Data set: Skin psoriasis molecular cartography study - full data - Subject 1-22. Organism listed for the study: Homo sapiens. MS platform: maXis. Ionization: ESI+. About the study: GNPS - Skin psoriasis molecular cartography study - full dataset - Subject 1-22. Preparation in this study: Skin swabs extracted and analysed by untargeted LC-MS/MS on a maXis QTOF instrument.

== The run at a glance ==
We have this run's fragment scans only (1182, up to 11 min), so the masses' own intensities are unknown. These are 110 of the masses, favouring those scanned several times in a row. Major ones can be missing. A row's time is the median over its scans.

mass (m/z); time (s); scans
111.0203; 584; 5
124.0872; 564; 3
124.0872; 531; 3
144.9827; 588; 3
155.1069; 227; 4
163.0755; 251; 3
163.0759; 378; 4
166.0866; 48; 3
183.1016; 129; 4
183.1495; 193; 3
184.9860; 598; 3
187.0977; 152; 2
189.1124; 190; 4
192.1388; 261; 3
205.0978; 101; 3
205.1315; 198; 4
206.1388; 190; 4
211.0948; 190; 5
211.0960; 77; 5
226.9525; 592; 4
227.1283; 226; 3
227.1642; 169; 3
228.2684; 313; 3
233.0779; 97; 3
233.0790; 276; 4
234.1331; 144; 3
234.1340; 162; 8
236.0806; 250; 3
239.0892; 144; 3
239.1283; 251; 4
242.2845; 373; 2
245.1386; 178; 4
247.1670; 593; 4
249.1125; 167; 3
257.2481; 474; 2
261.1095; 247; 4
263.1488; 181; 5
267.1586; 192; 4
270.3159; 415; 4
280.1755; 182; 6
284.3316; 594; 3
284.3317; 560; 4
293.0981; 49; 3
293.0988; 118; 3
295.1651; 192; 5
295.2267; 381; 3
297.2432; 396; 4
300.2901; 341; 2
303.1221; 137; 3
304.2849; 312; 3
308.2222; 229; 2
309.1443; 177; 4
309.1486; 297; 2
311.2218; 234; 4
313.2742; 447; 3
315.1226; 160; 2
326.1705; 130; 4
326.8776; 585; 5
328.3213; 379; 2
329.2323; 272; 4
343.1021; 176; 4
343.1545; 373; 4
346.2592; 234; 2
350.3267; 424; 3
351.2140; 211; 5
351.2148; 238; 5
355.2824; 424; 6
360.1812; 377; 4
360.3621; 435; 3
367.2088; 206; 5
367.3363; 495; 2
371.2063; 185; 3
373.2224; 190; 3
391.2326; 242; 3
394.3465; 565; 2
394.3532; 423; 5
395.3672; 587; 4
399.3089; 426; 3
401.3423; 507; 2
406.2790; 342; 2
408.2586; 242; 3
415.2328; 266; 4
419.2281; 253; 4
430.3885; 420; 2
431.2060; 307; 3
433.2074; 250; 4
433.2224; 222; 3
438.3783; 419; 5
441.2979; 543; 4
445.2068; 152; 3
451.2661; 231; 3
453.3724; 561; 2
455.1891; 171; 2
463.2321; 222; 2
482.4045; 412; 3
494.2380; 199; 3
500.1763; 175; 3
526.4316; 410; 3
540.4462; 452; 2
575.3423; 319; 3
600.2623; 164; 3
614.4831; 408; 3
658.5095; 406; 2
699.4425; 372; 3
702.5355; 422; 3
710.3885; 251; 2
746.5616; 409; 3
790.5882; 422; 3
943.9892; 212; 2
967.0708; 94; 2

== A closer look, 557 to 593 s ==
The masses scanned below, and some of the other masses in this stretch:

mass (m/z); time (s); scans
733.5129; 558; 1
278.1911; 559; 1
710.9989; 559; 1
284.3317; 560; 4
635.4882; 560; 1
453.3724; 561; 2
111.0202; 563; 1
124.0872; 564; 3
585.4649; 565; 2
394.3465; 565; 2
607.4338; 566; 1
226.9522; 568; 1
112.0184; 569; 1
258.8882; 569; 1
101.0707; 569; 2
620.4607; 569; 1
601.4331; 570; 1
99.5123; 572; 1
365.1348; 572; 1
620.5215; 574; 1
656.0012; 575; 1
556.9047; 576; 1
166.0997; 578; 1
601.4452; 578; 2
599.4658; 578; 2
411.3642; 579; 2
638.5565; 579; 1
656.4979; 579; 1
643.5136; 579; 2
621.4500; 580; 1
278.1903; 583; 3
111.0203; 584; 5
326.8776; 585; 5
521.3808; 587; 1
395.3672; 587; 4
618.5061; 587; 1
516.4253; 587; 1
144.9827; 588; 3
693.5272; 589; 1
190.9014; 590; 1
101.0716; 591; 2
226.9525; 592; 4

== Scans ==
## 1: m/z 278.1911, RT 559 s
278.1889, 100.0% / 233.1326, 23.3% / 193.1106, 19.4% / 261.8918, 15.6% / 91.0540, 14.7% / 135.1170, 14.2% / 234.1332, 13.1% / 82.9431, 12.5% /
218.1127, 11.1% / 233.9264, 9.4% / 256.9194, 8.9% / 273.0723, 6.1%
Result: Ion formula probably C20H24N+.

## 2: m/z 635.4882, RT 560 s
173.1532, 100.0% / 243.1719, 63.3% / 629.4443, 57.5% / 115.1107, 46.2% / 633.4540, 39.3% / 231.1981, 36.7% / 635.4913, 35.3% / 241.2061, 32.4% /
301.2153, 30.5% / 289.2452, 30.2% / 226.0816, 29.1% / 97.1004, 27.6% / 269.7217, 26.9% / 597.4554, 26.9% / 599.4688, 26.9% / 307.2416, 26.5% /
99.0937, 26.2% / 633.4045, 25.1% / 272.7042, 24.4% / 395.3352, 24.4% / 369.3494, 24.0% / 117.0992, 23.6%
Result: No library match. Formula: undetermined. Neutral losses: 2 H2O to 599.4688. Fragments with one fitting formula: 97.1004 C7H13+.

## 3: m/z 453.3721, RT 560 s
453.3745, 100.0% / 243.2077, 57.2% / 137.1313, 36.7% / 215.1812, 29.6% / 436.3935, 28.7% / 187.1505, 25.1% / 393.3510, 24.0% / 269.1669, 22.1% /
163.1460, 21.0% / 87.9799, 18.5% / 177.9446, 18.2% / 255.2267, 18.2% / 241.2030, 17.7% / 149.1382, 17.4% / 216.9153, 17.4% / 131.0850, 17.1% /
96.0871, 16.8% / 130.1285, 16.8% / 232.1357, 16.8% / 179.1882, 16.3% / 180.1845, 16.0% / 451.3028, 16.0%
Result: Ion formula probably C31H49O2+. Some main peaks are unassigned, so the spectrum may be mixed.

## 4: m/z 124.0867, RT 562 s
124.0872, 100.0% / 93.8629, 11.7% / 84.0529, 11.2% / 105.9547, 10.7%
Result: Ion formula probably C6H10N3+.

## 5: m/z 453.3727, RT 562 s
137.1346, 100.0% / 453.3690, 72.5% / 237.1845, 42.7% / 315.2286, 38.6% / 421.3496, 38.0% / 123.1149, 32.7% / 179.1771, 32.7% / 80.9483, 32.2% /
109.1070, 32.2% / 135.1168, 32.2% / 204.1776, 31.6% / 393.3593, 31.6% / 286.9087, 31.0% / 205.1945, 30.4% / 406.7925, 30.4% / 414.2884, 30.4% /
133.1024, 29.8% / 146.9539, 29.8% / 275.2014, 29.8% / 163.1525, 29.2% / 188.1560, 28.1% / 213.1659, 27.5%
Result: Ion formula probably C31H49O2+. Some main peaks are unassigned, so the spectrum may be mixed.

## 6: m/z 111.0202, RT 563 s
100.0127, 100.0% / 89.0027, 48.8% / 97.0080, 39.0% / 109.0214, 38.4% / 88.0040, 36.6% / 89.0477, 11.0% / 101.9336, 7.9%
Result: Ion formula probably C2H8O3P+. This scan alone may not settle the call. Some main peaks are unassigned, so the spectrum may be mixed.

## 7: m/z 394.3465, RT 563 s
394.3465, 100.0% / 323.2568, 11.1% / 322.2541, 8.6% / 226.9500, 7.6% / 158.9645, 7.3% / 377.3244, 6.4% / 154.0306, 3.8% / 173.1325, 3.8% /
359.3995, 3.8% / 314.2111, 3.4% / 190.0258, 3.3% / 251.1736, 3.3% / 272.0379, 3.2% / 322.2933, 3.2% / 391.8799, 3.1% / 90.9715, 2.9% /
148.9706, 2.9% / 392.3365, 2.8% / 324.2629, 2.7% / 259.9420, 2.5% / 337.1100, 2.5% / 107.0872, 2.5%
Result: Ion formula probably C28H44N+. This scan alone may not settle the call.

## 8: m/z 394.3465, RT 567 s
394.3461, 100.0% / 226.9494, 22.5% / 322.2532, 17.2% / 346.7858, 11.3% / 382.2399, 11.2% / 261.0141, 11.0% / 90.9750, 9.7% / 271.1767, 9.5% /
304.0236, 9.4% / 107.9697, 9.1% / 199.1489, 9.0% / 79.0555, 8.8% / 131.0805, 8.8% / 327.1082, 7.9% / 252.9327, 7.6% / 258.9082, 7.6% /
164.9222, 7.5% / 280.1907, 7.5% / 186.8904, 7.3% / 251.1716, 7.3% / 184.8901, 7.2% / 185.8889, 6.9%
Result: Ion formula probably C28H44N+.

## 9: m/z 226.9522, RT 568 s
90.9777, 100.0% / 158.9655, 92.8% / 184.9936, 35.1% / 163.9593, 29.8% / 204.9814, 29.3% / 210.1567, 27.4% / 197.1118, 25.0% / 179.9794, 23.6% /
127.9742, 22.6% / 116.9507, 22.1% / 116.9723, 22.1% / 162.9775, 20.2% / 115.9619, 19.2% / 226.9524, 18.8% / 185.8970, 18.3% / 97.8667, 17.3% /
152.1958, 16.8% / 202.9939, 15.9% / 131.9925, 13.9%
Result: Likely salt cluster ion. This scan alone may not settle the call. Confidence 0.95.

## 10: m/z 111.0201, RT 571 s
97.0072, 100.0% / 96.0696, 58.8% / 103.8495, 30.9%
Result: Likely formula C2H7O3P ([M+H]+, ion C2H8O3P+).

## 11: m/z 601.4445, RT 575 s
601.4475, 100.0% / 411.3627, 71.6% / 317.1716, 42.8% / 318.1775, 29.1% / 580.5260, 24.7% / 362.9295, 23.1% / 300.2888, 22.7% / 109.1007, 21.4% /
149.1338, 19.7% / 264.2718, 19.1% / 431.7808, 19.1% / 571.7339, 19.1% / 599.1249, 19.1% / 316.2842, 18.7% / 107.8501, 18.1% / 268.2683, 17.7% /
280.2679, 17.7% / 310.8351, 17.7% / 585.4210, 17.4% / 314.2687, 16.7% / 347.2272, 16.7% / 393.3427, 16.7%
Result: Ion formula probably C37H61O6+. Some main peaks are unassigned, so the spectrum may be mixed.

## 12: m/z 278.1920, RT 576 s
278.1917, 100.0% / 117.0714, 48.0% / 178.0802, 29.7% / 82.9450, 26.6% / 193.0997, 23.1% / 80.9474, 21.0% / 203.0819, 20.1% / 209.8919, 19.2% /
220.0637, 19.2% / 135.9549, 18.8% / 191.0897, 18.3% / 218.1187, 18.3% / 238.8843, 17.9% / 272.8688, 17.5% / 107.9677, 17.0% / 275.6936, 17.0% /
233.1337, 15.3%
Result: Ion formula probably C20H24N+. This scan alone may not settle the call. Some main peaks are unassigned, so the spectrum may be mixed.

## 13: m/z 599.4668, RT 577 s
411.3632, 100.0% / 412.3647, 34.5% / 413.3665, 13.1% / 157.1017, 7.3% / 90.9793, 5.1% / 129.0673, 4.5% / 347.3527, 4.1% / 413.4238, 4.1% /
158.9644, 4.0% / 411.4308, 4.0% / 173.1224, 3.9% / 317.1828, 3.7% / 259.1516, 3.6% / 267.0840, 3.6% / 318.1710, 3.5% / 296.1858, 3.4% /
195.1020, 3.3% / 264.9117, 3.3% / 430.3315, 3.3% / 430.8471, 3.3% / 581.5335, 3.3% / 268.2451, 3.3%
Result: Ion formula probably C38H63O5+. This scan alone may not settle the call. Confidence 0.72.
Peaks: 157.1017 C12H13+ | 411.3632 C29H47O+
Structure candidates for C38H62O5 [M+H]+, most likely first: CCC(CCC(C)C1CCC2C3C(=O)C=C4CC(OC(=O)CCCCCCCC(=O)O)CCC4(C)C3CCC12C)C(C)C (in silico), p=0.10 | none of these, p=0.90

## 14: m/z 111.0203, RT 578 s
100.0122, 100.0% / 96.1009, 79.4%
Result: Ion formula probably C2H8O3P+. This scan alone may not settle the call.

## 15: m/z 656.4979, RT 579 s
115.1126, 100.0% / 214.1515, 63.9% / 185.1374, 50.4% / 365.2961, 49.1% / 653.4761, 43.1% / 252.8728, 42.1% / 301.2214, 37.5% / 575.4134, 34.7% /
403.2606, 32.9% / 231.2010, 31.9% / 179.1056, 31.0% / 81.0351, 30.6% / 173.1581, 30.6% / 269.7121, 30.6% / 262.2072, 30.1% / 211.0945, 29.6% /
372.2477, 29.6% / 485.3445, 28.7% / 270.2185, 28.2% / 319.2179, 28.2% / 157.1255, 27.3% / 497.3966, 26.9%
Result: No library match. Formula: undetermined. Fragments with one fitting formula: 115.1126 C7H15O+.

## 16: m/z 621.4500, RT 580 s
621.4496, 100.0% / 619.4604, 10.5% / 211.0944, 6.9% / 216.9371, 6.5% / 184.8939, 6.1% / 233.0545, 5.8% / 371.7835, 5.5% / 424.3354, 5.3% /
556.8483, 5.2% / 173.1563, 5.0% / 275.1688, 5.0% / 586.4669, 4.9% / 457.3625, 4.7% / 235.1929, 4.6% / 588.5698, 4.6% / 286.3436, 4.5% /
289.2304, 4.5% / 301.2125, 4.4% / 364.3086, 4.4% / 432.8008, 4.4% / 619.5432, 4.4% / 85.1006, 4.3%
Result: Ion formula probably C38H62NaO5+. This ion alone may not settle the call.

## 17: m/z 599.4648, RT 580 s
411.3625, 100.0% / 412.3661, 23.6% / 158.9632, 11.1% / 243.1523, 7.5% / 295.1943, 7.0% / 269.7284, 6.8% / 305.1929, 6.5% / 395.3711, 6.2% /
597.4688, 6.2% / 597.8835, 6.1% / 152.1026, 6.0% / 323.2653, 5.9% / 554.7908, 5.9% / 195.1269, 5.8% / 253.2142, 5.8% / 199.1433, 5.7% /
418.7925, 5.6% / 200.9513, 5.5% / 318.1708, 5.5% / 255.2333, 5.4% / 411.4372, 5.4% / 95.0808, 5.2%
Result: Ion formula probably C38H63O5+. Confidence 0.59.
Peaks: 253.2142 C16H29O2+ | 255.2333 C16H31O2+ | 411.3625 C29H47O+

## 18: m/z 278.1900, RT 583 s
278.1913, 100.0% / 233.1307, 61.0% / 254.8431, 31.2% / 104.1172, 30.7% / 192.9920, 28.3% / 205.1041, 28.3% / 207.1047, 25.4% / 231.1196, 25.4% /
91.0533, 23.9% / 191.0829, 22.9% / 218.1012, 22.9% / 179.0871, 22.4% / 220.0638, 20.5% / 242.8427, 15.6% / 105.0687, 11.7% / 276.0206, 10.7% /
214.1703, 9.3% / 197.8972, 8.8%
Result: Composition C20H24N+; not identified further.

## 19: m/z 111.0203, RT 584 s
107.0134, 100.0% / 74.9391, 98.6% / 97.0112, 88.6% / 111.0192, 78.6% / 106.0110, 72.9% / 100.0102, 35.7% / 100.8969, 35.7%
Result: Ion formula probably C2H8O3P+. This scan alone may not settle the call. Some main peaks are unassigned, so the spectrum may be mixed.

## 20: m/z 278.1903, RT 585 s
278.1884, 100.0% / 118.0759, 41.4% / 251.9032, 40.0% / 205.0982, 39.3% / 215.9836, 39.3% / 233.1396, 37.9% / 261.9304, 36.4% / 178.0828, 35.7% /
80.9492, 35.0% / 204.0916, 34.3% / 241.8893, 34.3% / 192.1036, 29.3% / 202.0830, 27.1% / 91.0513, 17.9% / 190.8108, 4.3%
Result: Ion formula probably C20H24N+. Some main peaks are unassigned, so the spectrum may be mixed.

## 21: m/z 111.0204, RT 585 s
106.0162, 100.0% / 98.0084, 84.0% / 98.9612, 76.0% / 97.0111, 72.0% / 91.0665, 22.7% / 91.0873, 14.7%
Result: Ion formula probably C2H8O3P+. This scan alone may not settle the call.

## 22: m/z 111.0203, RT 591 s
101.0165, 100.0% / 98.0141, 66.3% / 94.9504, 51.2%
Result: Ion formula probably C2H8O3P+. This scan alone may not settle the call.

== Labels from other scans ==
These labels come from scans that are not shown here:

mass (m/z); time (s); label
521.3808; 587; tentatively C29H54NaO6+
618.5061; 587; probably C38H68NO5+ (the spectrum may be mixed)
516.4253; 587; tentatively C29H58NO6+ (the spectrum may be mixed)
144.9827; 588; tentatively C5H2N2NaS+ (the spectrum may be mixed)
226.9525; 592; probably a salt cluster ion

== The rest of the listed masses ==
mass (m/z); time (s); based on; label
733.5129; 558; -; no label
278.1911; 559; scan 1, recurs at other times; tentatively C20H24N+ (perhaps background, or a peak's tail)
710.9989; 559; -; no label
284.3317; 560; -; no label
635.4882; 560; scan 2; no label
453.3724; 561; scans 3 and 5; tentatively C31H49O2+ (the spectrum may be mixed)
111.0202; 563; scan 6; tentatively C2H8O3P+ (the spectrum may be mixed)
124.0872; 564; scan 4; tentatively C6H10N3+
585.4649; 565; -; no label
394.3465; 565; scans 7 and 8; tentatively C28H44N+
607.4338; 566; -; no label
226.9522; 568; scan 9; probably a salt cluster ion
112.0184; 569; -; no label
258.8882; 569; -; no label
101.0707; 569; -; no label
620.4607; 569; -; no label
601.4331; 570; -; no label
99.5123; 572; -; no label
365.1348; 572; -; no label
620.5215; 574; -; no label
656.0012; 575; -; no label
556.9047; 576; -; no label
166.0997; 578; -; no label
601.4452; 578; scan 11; tentatively C37H61O6+ (the spectrum may be mixed)
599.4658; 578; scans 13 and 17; tentatively C38H63O5+
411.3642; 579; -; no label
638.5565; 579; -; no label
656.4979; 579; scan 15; no label
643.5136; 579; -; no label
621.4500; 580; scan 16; tentatively C38H62NaO5+
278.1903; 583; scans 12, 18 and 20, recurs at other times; tentatively C20H24N+ (the spectrum may be mixed) (perhaps background, or a peak's tail)
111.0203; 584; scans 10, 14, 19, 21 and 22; probably C2H7O3P [M+H]+
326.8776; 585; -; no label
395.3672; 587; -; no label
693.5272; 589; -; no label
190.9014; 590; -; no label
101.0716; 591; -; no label